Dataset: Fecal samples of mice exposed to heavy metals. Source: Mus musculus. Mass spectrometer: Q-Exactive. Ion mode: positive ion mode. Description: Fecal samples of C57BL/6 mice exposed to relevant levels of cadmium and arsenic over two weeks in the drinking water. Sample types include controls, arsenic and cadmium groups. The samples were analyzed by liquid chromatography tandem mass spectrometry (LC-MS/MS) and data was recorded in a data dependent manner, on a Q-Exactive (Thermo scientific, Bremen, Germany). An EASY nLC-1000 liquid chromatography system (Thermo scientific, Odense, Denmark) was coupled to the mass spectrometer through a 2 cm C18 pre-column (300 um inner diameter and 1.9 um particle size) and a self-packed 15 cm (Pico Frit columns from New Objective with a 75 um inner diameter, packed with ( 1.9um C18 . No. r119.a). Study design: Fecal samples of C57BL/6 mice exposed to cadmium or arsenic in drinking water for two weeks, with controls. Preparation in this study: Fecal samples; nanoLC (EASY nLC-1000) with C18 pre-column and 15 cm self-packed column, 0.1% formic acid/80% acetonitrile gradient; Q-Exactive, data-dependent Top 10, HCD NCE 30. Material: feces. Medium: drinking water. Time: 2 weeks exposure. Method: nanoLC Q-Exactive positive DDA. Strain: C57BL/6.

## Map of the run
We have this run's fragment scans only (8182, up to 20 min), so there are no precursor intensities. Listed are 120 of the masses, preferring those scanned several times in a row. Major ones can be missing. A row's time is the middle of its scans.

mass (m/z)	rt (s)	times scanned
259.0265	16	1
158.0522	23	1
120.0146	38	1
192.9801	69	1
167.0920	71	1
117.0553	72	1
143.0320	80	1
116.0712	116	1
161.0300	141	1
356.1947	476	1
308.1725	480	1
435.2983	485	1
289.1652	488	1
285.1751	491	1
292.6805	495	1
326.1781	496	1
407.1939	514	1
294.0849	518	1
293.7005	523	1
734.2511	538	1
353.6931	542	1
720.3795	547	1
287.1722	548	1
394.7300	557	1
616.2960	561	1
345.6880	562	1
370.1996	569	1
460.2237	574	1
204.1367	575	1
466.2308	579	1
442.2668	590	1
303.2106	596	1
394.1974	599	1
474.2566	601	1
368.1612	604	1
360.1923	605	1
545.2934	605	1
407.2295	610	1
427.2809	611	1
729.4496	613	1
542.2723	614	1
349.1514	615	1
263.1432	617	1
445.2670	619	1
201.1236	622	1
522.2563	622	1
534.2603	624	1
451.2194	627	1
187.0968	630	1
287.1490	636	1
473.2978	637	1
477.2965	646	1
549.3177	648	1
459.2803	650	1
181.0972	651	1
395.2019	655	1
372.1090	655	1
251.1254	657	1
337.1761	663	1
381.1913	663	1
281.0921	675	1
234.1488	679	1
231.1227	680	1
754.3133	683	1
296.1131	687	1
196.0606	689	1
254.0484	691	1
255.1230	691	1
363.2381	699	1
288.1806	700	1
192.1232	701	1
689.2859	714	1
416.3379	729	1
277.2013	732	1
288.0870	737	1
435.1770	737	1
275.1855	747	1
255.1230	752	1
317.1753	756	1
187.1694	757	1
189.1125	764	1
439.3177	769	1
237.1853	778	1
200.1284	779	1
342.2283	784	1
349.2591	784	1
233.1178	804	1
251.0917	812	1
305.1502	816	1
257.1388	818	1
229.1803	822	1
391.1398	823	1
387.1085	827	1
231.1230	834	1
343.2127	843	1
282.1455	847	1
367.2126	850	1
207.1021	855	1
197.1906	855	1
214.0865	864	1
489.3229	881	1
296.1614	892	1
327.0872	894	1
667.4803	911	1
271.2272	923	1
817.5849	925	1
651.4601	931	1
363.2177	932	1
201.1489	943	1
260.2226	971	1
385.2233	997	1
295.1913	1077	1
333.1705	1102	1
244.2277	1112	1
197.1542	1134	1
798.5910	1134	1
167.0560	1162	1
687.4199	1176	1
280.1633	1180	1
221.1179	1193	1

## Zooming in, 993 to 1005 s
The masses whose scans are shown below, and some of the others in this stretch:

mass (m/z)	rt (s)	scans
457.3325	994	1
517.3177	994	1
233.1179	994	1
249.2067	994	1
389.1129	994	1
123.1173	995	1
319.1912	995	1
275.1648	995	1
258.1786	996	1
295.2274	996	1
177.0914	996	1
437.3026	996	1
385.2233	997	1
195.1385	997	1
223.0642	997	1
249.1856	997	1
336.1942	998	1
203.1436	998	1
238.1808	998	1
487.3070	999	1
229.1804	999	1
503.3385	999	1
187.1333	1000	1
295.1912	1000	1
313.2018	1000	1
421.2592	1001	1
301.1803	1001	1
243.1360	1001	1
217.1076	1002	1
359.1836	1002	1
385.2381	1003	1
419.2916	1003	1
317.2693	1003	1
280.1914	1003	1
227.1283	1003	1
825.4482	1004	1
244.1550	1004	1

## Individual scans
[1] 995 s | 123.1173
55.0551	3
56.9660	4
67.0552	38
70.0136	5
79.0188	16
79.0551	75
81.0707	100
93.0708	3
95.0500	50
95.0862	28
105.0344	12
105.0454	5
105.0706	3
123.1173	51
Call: Composition C9H15+; not identified further. This scan alone may not settle the call. Estimated probability 0.97.
Peak assignments: 123.1173 C9H15+ precursor; 95.0862 C7H11+ (C2H4 lost); 81.0707 C6H9+ (C3H6 lost); 79.0551 C6H7+ (C3H8 lost); 67.0552 C5H7+ (C4H8 lost)

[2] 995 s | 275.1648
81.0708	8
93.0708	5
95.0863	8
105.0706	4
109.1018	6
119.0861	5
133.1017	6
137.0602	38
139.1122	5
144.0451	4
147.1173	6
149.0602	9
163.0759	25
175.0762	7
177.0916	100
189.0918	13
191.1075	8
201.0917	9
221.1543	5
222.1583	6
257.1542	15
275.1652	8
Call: Composition C17H23O3+; not identified further. Estimated probability 1.00.
Peak assignments: 275.1652 C17H23O3+ precursor; 257.1542 C17H21O2+ (H2O lost); 221.1543 C14H21O2+ (C3H2O lost); 201.0917 C13H13O2+ (C4H10O lost); 191.1075 C12H15O2+ (C5H8O lost); 189.0918 C12H13O2+ (C5H10O lost); 177.0916 C11H13O2+ (C6H10O lost); 175.0762 C11H11O2+ (C6H12O lost); 163.0759 C10H11O2+ (C7H12O lost); 149.0602 C9H9O2+ (C8H14O lost); 147.1173 C11H15+ (C6H8O3 lost); 139.1122 C9H15O+ (C8H8O2 lost); 137.0602 C8H9O2+ (C9H14O lost); 133.1017 C10H13+ (C7H10O3 lost); 119.0861 C9H11+ (C8H12O3 lost); 109.1018 C8H13+ (C9H10O3 lost); 105.0706 C8H9+ (C9H14O3 lost); 95.0863 C7H11+ (C10H12O3 lost); 93.0708 C7H9+ (C10H14O3 lost); 81.0708 C6H9+ (C11H14O3 lost)

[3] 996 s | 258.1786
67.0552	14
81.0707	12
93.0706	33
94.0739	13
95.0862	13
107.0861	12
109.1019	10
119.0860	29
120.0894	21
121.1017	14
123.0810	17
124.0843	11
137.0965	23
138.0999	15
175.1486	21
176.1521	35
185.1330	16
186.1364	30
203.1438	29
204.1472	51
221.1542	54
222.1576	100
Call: Losses from the precursor: 2 H2O to 222.1576, 3 H2O to 204.1472. No confident formula. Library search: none.

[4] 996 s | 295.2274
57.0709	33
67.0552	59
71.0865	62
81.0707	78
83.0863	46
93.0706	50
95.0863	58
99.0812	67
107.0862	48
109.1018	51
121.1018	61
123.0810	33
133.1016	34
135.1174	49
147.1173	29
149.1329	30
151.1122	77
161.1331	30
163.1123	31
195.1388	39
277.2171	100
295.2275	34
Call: Composition C18H31O3+; not identified further. Estimated probability 1.00.
Peak assignments: 295.2275 C18H31O3+ precursor; 277.2171 C18H29O2+ (H2O lost); 195.1388 C12H19O2+ (C6H12O lost); 163.1123 C11H15O+ (C7H16O2 lost); 161.1331 C12H17+ (C6H14O3 lost); 151.1122 C10H15O+ (C8H16O2 lost); 149.1329 C11H17+ (C7H14O3 lost); 147.1173 C11H15+ (C7H16O3 lost); 135.1174 C10H15+ (C8H16O3 lost); 133.1016 C10H13+ (C8H18O3 lost); 123.0810 C8H11O+ (C10H20O2 lost); 121.1018 C9H13+ (C9H18O3 lost); 109.1018 C8H13+ (C10H18O3 lost); 107.0862 C8H11+ (C10H20O3 lost); 99.0812 C6H11O+ (C12H20O2 lost); 95.0863 C7H11+; 93.0706 C7H9+; 83.0863 C6H11+; 81.0707 C6H9+; 71.0865 C5H11+; 67.0552 C5H7+; 57.0709 C4H9+

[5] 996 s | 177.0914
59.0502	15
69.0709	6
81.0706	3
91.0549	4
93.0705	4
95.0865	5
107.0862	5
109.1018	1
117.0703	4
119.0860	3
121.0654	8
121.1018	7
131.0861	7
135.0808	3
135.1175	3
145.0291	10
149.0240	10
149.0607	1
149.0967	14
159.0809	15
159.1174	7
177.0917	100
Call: Composition C11H13O2+; not identified further. Estimated probability 0.99.
Peak assignments: 177.0917 C11H13O2+ precursor; 159.0809 C11H11O+ (H2O lost); 149.0967 C10H13O+ (CO lost); 149.0607 C9H9O2+ (C2H4 lost); 135.0808 C9H11O+ (C2H2O lost); 131.0861 C10H11+ (CH2O2 lost); 121.1018 C9H13+ (C2O2 lost); 121.0654 C8H9O+ (C3H4O lost); 119.0860 C9H11+ (C2H2O2 lost); 117.0703 C9H9+ (C2H4O2 lost); 107.0862 C8H11+ (C3H2O2 lost); 95.0865 C7H11+ (C4H2O2 lost); 93.0705 C7H9+ (C4H4O2 lost); 91.0549 C7H7+ (C4H6O2 lost); 81.0706 C6H9+ (C5H4O2 lost); 69.0709 C5H9+ (C6H4O2 lost); 59.0502 C3H7O+ (C8H6O lost)

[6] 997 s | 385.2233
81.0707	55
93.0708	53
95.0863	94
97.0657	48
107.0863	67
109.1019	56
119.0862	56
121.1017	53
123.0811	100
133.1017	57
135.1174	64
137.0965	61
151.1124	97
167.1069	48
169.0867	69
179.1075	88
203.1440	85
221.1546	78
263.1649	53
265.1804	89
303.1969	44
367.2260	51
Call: Likely formula C20H32O7 ([M+H]+, ion C20H33O7+). Estimated probability 0.77.
Peak assignments: 303.1969 C19H27O3+; 265.1804 C16H25O3+ (C4H8O4 lost); 263.1649 C16H23O3+ (C4H10O4 lost); 221.1546 C14H21O2+ (C6H12O5 lost); 203.1440 C14H19O+ (C6H14O6 lost); 179.1075 C11H15O2+; 169.0867 C9H13O3+; 167.1069 C10H15O2+; 151.1124 C10H15O+; 137.0965 C9H13O+; 135.1174 C10H15+; 133.1017 C10H13+; 123.0811 C8H11O+; 121.1017 C9H13+; 119.0862 C9H11+; 109.1019 C8H13+; 107.0863 C8H11+; 97.0657 C6H9O+; 95.0863 C7H11+; 93.0708 C7H9+; 81.0707 C6H9+

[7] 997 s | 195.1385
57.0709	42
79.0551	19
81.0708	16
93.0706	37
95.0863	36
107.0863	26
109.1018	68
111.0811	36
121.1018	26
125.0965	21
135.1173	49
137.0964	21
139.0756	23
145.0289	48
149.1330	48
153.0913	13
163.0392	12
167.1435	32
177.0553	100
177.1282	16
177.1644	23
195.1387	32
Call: Composition C12H19O2+; not identified further. Estimated probability 1.00.
Peak assignments: 195.1387 C12H19O2+ precursor; 177.1282 C12H17O+ (H2O lost); 167.1435 C11H19O+ (CO lost); 153.0913 C9H13O2+ (C3H6 lost); 149.1330 C11H17+ (CH2O2 lost); 139.0756 C8H11O2+ (C4H8 lost); 137.0964 C9H13O+ (C3H6O lost); 135.1173 C10H15+ (C2H4O2 lost); 125.0965 C8H13O+ (C4H6O lost); 121.1018 C9H13+ (C3H6O2 lost); 111.0811 C7H11O+ (C5H8O lost); 109.1018 C8H13+ (C4H6O2 lost); 107.0863 C8H11+ (C4H8O2 lost); 95.0863 C7H11+ (C5H8O2 lost); 93.0706 C7H9+ (C5H10O2 lost); 81.0708 C6H9+ (C6H10O2 lost); 79.0551 C6H7+ (C6H12O2 lost); 57.0709 C4H9+ (C8H10O2 lost)

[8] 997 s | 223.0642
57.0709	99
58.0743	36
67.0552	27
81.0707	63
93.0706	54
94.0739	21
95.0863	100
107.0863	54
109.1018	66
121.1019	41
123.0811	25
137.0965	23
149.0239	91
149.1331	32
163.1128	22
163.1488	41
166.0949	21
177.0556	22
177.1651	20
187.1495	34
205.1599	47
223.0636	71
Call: Small ions: 107.0863 C8H11+, 95.0863 C7H11+, 93.0706 C7H9+, 81.0707 C6H9+, 67.0552 C5H7+, 57.0709 C4H9+. No confident formula. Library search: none.

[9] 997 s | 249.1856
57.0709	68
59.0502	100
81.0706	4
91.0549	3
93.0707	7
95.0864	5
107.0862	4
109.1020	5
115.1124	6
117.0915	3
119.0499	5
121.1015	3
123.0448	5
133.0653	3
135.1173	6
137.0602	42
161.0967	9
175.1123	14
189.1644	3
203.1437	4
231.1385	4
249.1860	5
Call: Composition C16H25O2+; not identified further. Estimated probability 0.99.
Peak assignments: 249.1860 C16H25O2+ precursor; 175.1123 C12H15O+ (C4H10O lost); 161.0967 C11H13O+ (C5H12O lost); 137.0602 C8H9O2+ (C8H16 lost); 135.1173 C10H15+ (C6H10O2 lost); 123.0448 C7H7O2+ (C9H18 lost); 119.0499 C8H7O+ (C8H18O lost); 115.1124 C7H15O+ (C9H10O lost); 109.1020 C8H13+ (C8H12O2 lost); 107.0862 C8H11+ (C8H14O2 lost); 95.0864 C7H11+ (C9H14O2 lost); 93.0707 C7H9+ (C9H16O2 lost); 59.0502 C3H7O+ (C13H18O lost); 57.0709 C4H9+ (C12H16O2 lost)

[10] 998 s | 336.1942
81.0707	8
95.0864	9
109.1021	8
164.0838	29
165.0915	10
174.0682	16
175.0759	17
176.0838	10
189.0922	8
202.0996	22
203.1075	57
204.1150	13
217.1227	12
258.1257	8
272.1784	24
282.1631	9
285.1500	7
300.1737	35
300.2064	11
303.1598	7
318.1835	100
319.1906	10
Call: Likely calcium adduct ion: CaC13H32N2O5+. Estimated probability 0.57.

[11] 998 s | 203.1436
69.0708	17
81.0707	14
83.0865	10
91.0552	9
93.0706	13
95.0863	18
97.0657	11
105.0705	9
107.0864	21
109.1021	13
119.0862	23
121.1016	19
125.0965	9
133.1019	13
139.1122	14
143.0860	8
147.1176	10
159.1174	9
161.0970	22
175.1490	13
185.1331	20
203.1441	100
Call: Composition C14H19O+; not identified further. Estimated probability 1.00.
Peak assignments: 203.1441 C14H19O+ precursor; 185.1331 C14H17+ (H2O lost); 175.1490 C13H19+ (CO lost); 161.0970 C11H13O+ (C3H6 lost); 159.1174 C12H15+ (C2H4O lost); 147.1176 C11H15+ (C3H4O lost); 143.0860 C11H11+ (C3H8O lost); 139.1122 C9H15O+ (C5H4 lost); 133.1019 C10H13+ (C4H6O lost); 125.0965 C8H13O+ (C6H6 lost); 121.1016 C9H13+ (C5H6O lost); 119.0862 C9H11+ (C5H8O lost); 109.1021 C8H13+ (C6H6O lost); 107.0864 C8H11+ (C6H8O lost); 105.0705 C8H9+ (C6H10O lost); 97.0657 C6H9O+ (C8H10 lost); 95.0863 C7H11+ (C7H8O lost); 93.0706 C7H9+ (C7H10O lost); 91.0552 C7H7+ (C7H12O lost); 83.0865 C6H11+ (C8H8O lost); 81.0707 C6H9+ (C8H10O lost); 69.0708 C5H9+ (C9H10O lost)

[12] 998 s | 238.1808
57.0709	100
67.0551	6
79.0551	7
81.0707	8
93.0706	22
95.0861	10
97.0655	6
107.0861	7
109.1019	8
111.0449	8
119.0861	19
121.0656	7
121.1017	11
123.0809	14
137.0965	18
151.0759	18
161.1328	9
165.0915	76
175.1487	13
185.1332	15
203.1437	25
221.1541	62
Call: Composition C14H24NO2+; not identified further. Estimated probability 1.00.
Peak assignments: 221.1541 C14H21O2+ (NH3 lost); 203.1437 C14H19O+ (H2O + NH3 lost); 185.1332 C14H17+ (2 H2O + NH3 lost); 175.1487 C13H19+ (CH5NO2 lost); 165.0915 C10H13O2+ (C4H11N lost); 161.1328 C12H17+ (C2H7NO2 lost); 151.0759 C9H11O2+ (C5H13N lost); 137.0965 C9H13O+ (C5H11NO lost); 123.0809 C8H11O+ (C6H13NO lost); 121.1017 C9H13+ (C5H11NO2 lost); 121.0656 C8H9O+ (C6H15NO lost); 119.0861 C9H11+ (C5H13NO2 lost); 111.0449 C6H7O2+ (C8H17N lost); 109.1019 C8H13+ (C6H11NO2 lost); 107.0861 C8H11+ (C6H13NO2 lost); 97.0655 C6H9O+ (C8H15NO lost); 95.0861 C7H11+ (C7H13NO2 lost); 93.0706 C7H9+ (C7H15NO2 lost); 81.0707 C6H9+ (C8H15NO2 lost); 79.0551 C6H7+ (C8H17NO2 lost); 67.0551 C5H7+ (C9H17NO2 lost); 57.0709 C4H9+ (C10H15NO2 lost)

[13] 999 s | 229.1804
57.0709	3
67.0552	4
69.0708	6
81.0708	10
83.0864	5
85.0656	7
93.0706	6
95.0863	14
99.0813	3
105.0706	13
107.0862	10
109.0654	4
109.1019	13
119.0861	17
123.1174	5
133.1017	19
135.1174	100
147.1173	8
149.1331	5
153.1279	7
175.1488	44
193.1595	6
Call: Level 3: related to the [M+H]+ ion of 12-Hydroxy lauric acid, O=C(O)CCCCCCCCCCCO, with +C (+12.0000 Da). Likely C13H24O3, observed as [M+H]+. The link is tentative.
Peak assignments: 193.1595 C13H21O+ (2 H2O lost); 175.1488 C13H19+ (3 H2O lost); 147.1173 C11H15+; 135.1174 C10H15+; 133.1017 C10H13+; 123.1174 C9H15+ (C4H10O3 lost); 119.0861 C9H11+; 109.1019 C8H13+ (C5H12O3 lost); 109.0654 C7H9O+; 107.0862 C8H11+; 105.0706 C8H9+; 99.0813 C6H11O+ (C7H14O2 lost); 95.0863 C7H11+ (C6H14O3 lost); 93.0706 C7H9+; 85.0656 C5H9O+ (C8H16O2 lost); 83.0864 C6H11+ (C7H14O3 lost); 81.0708 C6H9+ (C7H16O3 lost); 69.0708 C5H9+ (C8H16O3 lost); 67.0552 C5H7+ (C8H18O3 lost); 57.0709 C4H9+ (C9H16O3 lost)

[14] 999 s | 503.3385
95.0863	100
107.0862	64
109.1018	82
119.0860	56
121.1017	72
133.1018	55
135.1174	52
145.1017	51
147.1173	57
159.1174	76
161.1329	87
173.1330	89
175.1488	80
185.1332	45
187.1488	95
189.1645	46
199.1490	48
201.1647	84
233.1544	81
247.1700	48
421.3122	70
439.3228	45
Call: C30H46O6, [M+H]+: ilexgeninA or an isomer (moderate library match). CC1CCC2(C(=O)O)CCC3(C)C(=CCC4C5(C)CCC(O)C(C)(C(=O)O)C5CCC43C)C2C1(C)O.
Peak assignments: 439.3228 C29H43O3+ (CH2O2 + H2O lost); 421.3122 C29H41O2+; 247.1700 C16H23O2+; 201.1647 C15H21+; 199.1490 C15H19+; 189.1645 C14H21+; 187.1488 C14H19+; 185.1332 C14H17+; 175.1488 C13H19+; 173.1330 C13H17+; 161.1329 C12H17+; 159.1174 C12H15+; 147.1173 C11H15+; 145.1017 C11H13+; 135.1174 C10H15+; 133.1018 C10H13+; 121.1017 C9H13+; 119.0860 C9H11+; 109.1018 C8H13+; 107.0862 C8H11+; 95.0863 C7H11+

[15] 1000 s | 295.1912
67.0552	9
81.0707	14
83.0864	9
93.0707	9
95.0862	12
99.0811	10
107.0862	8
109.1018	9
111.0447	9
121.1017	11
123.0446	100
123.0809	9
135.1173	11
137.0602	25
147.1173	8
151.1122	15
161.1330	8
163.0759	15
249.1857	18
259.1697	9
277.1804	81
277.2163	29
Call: Likely formula C17H26O4 ([M+H]+, ion C17H27O4+). Estimated probability 0.89.
Candidates for C17H26O4 [M+H]+, with the chance of each: O=C(O)CCCCCCCCCCc1cc(O)cc(O)c1 (in silico) (0.17); 11-(3,4-dihydroxyphenyl)undecanoic acid, O=C(O)CCCCCCCCCCc1ccc(O)c(O)c1 (0.08); none of these (0.75)
Peak assignments: 277.1804 C17H25O3+ (H2O lost); 259.1697 C17H23O2+ (2 H2O lost); 249.1857 C16H25O2+ (CH2O2 lost); 163.0759 C10H11O2+ (C7H16O2 lost); 161.1330 C12H17+ (C5H10O4 lost); 151.1122 C10H15O+ (C7H12O3 lost); 147.1173 C11H15+ (C6H12O4 lost); 137.0602 C8H9O2+ (C9H18O2 lost); 135.1173 C10H15+ (C7H12O4 lost); 123.0809 C8H11O+ (C9H16O3 lost); 123.0446 C7H7O2+ (C10H20O2 lost); 121.1017 C9H13+ (C8H14O4 lost); 111.0447 C6H7O2+ (C11H20O2 lost); 109.1018 C8H13+ (C9H14O4 lost); 107.0862 C8H11+ (C9H16O4 lost); 99.0811 C6H11O+ (C11H16O3 lost); 95.0862 C7H11+; 93.0707 C7H9+; 83.0864 C6H11+; 81.0707 C6H9+; 67.0552 C5H7+

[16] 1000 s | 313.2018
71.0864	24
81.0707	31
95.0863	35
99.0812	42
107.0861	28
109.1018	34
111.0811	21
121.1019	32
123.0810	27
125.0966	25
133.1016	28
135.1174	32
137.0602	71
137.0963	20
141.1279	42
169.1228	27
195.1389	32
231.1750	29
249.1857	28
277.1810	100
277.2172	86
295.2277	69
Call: Likely formula C17H28O5 ([M+H]+, ion C17H29O5+). Estimated probability 0.78.
Peak assignments: 277.1810 C17H25O3+ (2 H2O lost); 249.1857 C16H25O2+ (CH2O2 + H2O lost); 231.1750 C16H23O+; 195.1389 C12H19O2+ (C5H10O3 lost); 169.1228 C10H17O2+ (C7H12O3 lost); 141.1279 C9H17O+ (C8H12O4 lost); 137.0963 C9H13O+ (C8H16O4 lost); 137.0602 C8H9O2+ (C9H20O3 lost); 135.1174 C10H15+ (C7H14O5 lost); 133.1016 C10H13+ (C7H16O5 lost); 125.0966 C8H13O+ (C9H16O4 lost); 123.0810 C8H11O+ (C9H18O4 lost); 121.1019 C9H13+ (C8H16O5 lost); 111.0811 C7H11O+; 109.1018 C8H13+; 107.0861 C8H11+; 99.0812 C6H11O+; 95.0863 C7H11+; 81.0707 C6H9+; 71.0864 C5H11+

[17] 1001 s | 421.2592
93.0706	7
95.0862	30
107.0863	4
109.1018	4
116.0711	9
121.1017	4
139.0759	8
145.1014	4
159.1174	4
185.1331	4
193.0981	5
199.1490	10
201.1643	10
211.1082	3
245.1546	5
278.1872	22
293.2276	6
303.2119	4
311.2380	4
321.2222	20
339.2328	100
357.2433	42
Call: Likely formula C24H36O6 ([M+H]+, ion C24H37O6+). Estimated probability 0.87.
Peak assignments: 357.2433 C23H33O3+ (CH2O2 + H2O lost); 339.2328 C23H31O2+; 321.2222 C23H29O+; 303.2119 C23H27+; 293.2276 C22H29+; 245.1546 C16H21O2+ (C8H16O4 lost); 201.1643 C15H21+; 199.1490 C15H19+; 139.0759 C8H11O2+; 121.1017 C9H13+; 107.0863 C8H11+; 95.0862 C7H11+; 93.0706 C7H9+

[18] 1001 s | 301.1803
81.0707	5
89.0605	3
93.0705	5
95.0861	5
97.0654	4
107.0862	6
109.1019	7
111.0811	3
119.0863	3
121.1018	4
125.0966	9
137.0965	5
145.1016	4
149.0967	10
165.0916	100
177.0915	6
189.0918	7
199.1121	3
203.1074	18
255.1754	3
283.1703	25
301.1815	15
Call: Composition C19H25O3+; not identified further. Estimated probability 0.96.
Peak assignments: 301.1815 C19H25O3+ precursor; 283.1703 C19H23O2+ (H2O lost); 203.1074 C13H15O2+ (C6H10O lost); 189.0918 C12H13O2+ (C7H12O lost); 177.0915 C11H13O2+ (C8H12O lost); 165.0916 C10H13O2+ (C9H12O lost); 149.0967 C10H13O+ (C9H12O2 lost); 137.0965 C9H13O+ (C10H12O2 lost); 125.0966 C8H13O+ (C11H12O2 lost); 109.1019 C8H13+ (C11H12O3 lost); 107.0862 C8H11+ (C11H14O3 lost); 95.0861 C7H11+; 93.0705 C7H9+; 81.0707 C6H9+

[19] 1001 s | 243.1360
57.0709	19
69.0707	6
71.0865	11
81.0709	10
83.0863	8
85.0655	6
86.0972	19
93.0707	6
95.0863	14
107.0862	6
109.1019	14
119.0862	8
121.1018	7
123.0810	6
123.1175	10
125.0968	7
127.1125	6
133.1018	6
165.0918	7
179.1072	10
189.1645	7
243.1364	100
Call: Small ions: 133.1018 C10H13+, 127.1125 C8H15O+, 125.0968 C8H13O+, 123.1175 C9H15+, 123.0810 C8H11O+, 121.1018 C9H13+, 119.0862 C9H11+, 109.1019 C8H13+, 107.0862 C8H11+, 95.0863 C7H11+, 93.0707 C7H9+, 86.0972 C5H12N+, 85.0655 C5H9O+, 83.0863 C6H11+, 81.0709 C6H9+, 71.0865 C5H11+, 69.0707 C5H9+, 57.0709 C4H9+. No confident formula. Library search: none.

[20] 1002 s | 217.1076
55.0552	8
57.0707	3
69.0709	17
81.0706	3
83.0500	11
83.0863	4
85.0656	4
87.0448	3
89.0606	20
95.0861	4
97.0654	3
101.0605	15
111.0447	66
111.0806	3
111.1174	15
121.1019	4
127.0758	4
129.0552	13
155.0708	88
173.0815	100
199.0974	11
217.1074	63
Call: [M+H]+ of C10H16O5; best candidate, uncertain: Lactone G (AA-DEG), O=C1CCCCC(=O)OCCOCCO1. Estimated probability 0.61.
Candidates for C10H16O5 [M+H]+, with the chance of each: Lactone G (AA-DEG), O=C1CCCCC(=O)OCCOCCO1 (0.61); none of these (0.39)
Peak assignments: 217.1074 C10H17O5+ precursor; 199.0974 C10H15O4+ (H2O lost); 173.0815 C8H13O4+ (C2H4O lost); 155.0708 C8H11O3+ (C2H6O2 lost); 129.0552 C6H9O3+ (C4H8O2 lost); 111.1174 C8H15+ (C2H2O5 lost); 111.0447 C6H7O2+ (C4H10O3 lost); 101.0605 C5H9O2+ (C5H8O3 lost); 89.0606 C4H9O2+ (C6H8O3 lost); 83.0863 C6H11+ (C4H6O5 lost); 83.0500 C5H7O+ (C5H10O4 lost); 69.0709 C5H9+ (C5H8O5 lost); 55.0552 C4H7+ (C6H10O5 lost)

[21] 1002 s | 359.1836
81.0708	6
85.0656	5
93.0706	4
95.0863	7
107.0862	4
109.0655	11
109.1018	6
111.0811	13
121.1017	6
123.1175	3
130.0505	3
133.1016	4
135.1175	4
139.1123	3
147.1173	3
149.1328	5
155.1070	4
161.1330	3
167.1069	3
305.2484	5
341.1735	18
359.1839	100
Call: Likely formula C19H28O5 ([M+Na]+, ion C19H28NaO5+). Estimated probability 0.92.
Peak assignments: 359.1839 C19H28NaO5+ precursor; 341.1735 C19H26NaO4+ (H2O lost); 167.1069 C10H15O2+ (C9H13NaO3 lost); 161.1330 C12H17+ (C7H11NaO5 lost); 155.1070 C9H15O2+; 149.1328 C11H17+; 147.1173 C11H15+; 139.1123 C9H15O+; 135.1175 C10H15+; 133.1016 C10H13+; 123.1175 C9H15+; 121.1017 C9H13+; 111.0811 C7H11O+; 109.1018 C8H13+; 109.0655 C7H9O+; 107.0862 C8H11+; 95.0863 C7H11+; 93.0706 C7H9+; 85.0656 C5H9O+; 81.0708 C6H9+

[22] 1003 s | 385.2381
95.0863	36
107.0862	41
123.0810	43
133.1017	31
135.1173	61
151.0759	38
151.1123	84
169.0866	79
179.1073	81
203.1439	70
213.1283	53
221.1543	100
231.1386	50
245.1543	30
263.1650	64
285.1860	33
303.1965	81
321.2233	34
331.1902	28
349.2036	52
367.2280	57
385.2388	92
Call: Composition C24H33O4+; not identified further. Estimated probability 1.00.
Peak assignments: 385.2388 C24H33O4+ precursor; 367.2280 C24H31O3+ (H2O lost); 321.2233 C23H29O+ (CH2O2 + H2O lost); 303.1965 C19H27O3+ (C5H6O lost); 285.1860 C19H25O2+ (C5H8O2 lost); 263.1650 C16H23O3+ (C8H10O lost); 245.1543 C16H21O2+ (C8H12O2 lost); 231.1386 C15H19O2+ (C9H14O2 lost); 221.1543 C14H21O2+ (C10H12O2 lost); 213.1283 C15H17O+ (C9H16O3 lost); 203.1439 C14H19O+ (C10H14O3 lost); 179.1073 C11H15O2+; 169.0866 C9H13O3+; 151.1123 C10H15O+; 151.0759 C9H11O2+; 135.1173 C10H15+; 133.1017 C10H13+; 123.0810 C8H11O+; 107.0862 C8H11+; 95.0863 C7H11+

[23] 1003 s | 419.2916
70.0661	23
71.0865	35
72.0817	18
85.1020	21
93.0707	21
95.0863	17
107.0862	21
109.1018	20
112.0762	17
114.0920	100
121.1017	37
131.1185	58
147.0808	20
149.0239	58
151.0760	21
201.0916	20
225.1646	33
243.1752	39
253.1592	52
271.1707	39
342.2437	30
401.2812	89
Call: Composition C24H39N2O4+; not identified further. Estimated probability 0.93.
Peak assignments: 401.2812 C24H37N2O3+ (H2O lost); 342.2437 C22H32NO2+ (C2H7NO2 lost); 271.1707 C18H23O2+ (C6H16N2O2 lost); 243.1752 C17H23O+ (C7H16N2O3 lost); 225.1646 C17H21+ (C7H18N2O4 lost); 201.0916 C13H13O2+; 151.0760 C9H11O2+; 149.0239 C8H5O3+; 147.0808 C10H11O+; 131.1185 C6H15N2O+; 121.1017 C9H13+; 114.0920 C6H12NO+; 112.0762 C6H10NO+; 109.1018 C8H13+; 107.0862 C8H11+; 95.0863 C7H11+; 93.0707 C7H9+; 85.1020 C6H13+; 72.0817 C4H10N+; 71.0865 C5H11+; 70.0661 C4H8N+

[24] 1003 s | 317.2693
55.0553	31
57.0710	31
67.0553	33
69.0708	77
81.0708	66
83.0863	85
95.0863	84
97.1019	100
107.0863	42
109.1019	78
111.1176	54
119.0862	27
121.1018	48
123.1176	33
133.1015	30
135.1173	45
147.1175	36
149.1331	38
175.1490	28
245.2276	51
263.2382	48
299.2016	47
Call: Likely 9,10-Dihydroxystearic acid, CCCCCCCCC(O)C(O)CCCCCCCC(=O)O or a close isomer (C18H36O4, [M+H]+). Estimated probability 0.83.
Peak assignments: 263.2382 C18H31O+ (3 H2O lost); 245.2276 C18H29+; 149.1331 C11H17+; 147.1175 C11H15+; 135.1173 C10H15+; 133.1015 C10H13+; 123.1176 C9H15+; 121.1018 C9H13+; 119.0862 C9H11+; 111.1176 C8H15+; 109.1019 C8H13+; 107.0863 C8H11+; 97.1019 C7H13+; 95.0863 C7H11+; 83.0863 C6H11+; 81.0708 C6H9+; 69.0708 C5H9+; 67.0553 C5H7+; 57.0710 C4H9+; 55.0553 C4H7+

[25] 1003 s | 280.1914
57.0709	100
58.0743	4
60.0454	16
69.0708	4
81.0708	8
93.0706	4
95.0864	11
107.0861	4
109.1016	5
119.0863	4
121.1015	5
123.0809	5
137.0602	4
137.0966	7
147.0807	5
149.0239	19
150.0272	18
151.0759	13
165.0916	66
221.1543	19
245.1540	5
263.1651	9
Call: Composition C16H26NO3+; not identified further. Estimated probability 1.00.
Peak assignments: 263.1651 C16H23O3+ (NH3 lost); 245.1540 C16H21O2+ (H2O + NH3 lost); 221.1543 C14H21O2+ (C2H5NO lost); 165.0916 C10H13O2+ (C6H13NO lost); 151.0759 C9H11O2+ (C7H15NO lost); 149.0239 C8H5O3+; 147.0807 C10H11O+ (C6H15NO2 lost); 137.0966 C9H13O+ (C7H13NO2 lost); 137.0602 C8H9O2+ (C8H17NO lost); 123.0809 C8H11O+ (C8H15NO2 lost); 121.1015 C9H13+ (C7H13NO3 lost); 119.0863 C9H11+ (C7H15NO3 lost); 109.1016 C8H13+ (C8H13NO3 lost); 107.0861 C8H11+ (C8H15NO3 lost); 95.0864 C7H11+ (C9H15NO3 lost); 93.0706 C7H9+ (C9H17NO3 lost); 81.0708 C6H9+ (C10H17NO3 lost); 60.0454 C2H6NO+; 57.0709 C4H9+

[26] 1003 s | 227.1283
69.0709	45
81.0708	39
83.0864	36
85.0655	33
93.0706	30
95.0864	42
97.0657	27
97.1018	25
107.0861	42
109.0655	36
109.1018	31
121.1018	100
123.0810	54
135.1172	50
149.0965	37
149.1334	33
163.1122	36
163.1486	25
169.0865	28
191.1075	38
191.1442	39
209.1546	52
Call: Likely formula C12H18O4 ([M+H]+, ion C12H19O4+). Estimated probability 0.76.
Peak assignments: 191.1075 C12H15O2+ (2 H2O lost); 169.0865 C9H13O3+ (C3H6O lost); 163.1122 C11H15O+ (CH2O2 + H2O lost); 149.1334 C11H17+ (CH2O4 lost); 149.0965 C10H13O+ (C2H6O3 lost); 135.1172 C10H15+ (C2H4O4 lost); 123.0810 C8H11O+ (C4H8O3 lost); 121.1018 C9H13+ (C3H6O4 lost); 109.1018 C8H13+ (C4H6O4 lost); 109.0655 C7H9O+ (C5H10O3 lost); 107.0861 C8H11+ (C4H8O4 lost); 97.1018 C7H13+ (C5H6O4 lost); 97.0657 C6H9O+ (C6H10O3 lost); 95.0864 C7H11+ (C5H8O4 lost); 93.0706 C7H9+ (C5H10O4 lost); 85.0655 C5H9O+ (C7H10O3 lost); 83.0864 C6H11+ (C6H8O4 lost); 81.0708 C6H9+ (C6H10O4 lost); 69.0709 C5H9+ (C7H10O4 lost)

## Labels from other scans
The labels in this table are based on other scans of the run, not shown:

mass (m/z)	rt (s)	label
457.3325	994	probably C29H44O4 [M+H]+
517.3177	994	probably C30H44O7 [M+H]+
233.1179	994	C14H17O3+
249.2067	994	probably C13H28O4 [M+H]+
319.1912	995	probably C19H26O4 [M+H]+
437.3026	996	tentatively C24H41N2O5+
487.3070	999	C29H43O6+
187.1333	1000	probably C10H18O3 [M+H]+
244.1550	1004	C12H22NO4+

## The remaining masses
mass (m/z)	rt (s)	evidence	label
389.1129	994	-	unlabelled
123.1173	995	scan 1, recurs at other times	probably C9H15+ (perhaps background, or a peak's tail)
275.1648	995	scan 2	C17H23O3+
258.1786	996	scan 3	unlabelled
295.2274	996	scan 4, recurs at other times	C18H31O3+ (perhaps background, or a peak's tail)
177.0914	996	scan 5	C11H13O2+
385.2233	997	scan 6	probably C20H32O7 [M+H]+
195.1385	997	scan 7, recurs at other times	C12H19O2+ (perhaps background, or a peak's tail)
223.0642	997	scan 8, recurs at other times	unlabelled (perhaps background, or a peak's tail)
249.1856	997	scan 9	C16H25O2+
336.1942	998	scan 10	probably a calcium adduct ion
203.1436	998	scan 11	C14H19O+
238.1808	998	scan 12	C14H24NO2+
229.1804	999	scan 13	probably C13H24O3 [M+H]+
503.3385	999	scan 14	tentatively ilexgeninA or an isomer, C30H46O6 [M+H]+
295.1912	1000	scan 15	probably C17H26O4 [M+H]+
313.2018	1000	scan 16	probably C17H28O5 [M+H]+
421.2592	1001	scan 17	probably C24H36O6 [M+H]+
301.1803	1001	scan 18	C19H25O3+
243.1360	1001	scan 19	unlabelled
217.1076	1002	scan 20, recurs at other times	tentatively Lactone G (AA-DEG), C10H16O5 [M+H]+, usually a lab contaminant (perhaps background, or a peak's tail)
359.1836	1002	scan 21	probably C19H28O5 [M+Na]+
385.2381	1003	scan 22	C24H33O4+
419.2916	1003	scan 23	C24H39N2O4+
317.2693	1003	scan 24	likely 9,10-Dihydroxystearic acid or an isomer, C18H36O4 [M+H]+
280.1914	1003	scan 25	C16H26NO3+
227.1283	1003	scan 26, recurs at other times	probably C12H18O4 [M+H]+ (perhaps background, or a peak's tail)
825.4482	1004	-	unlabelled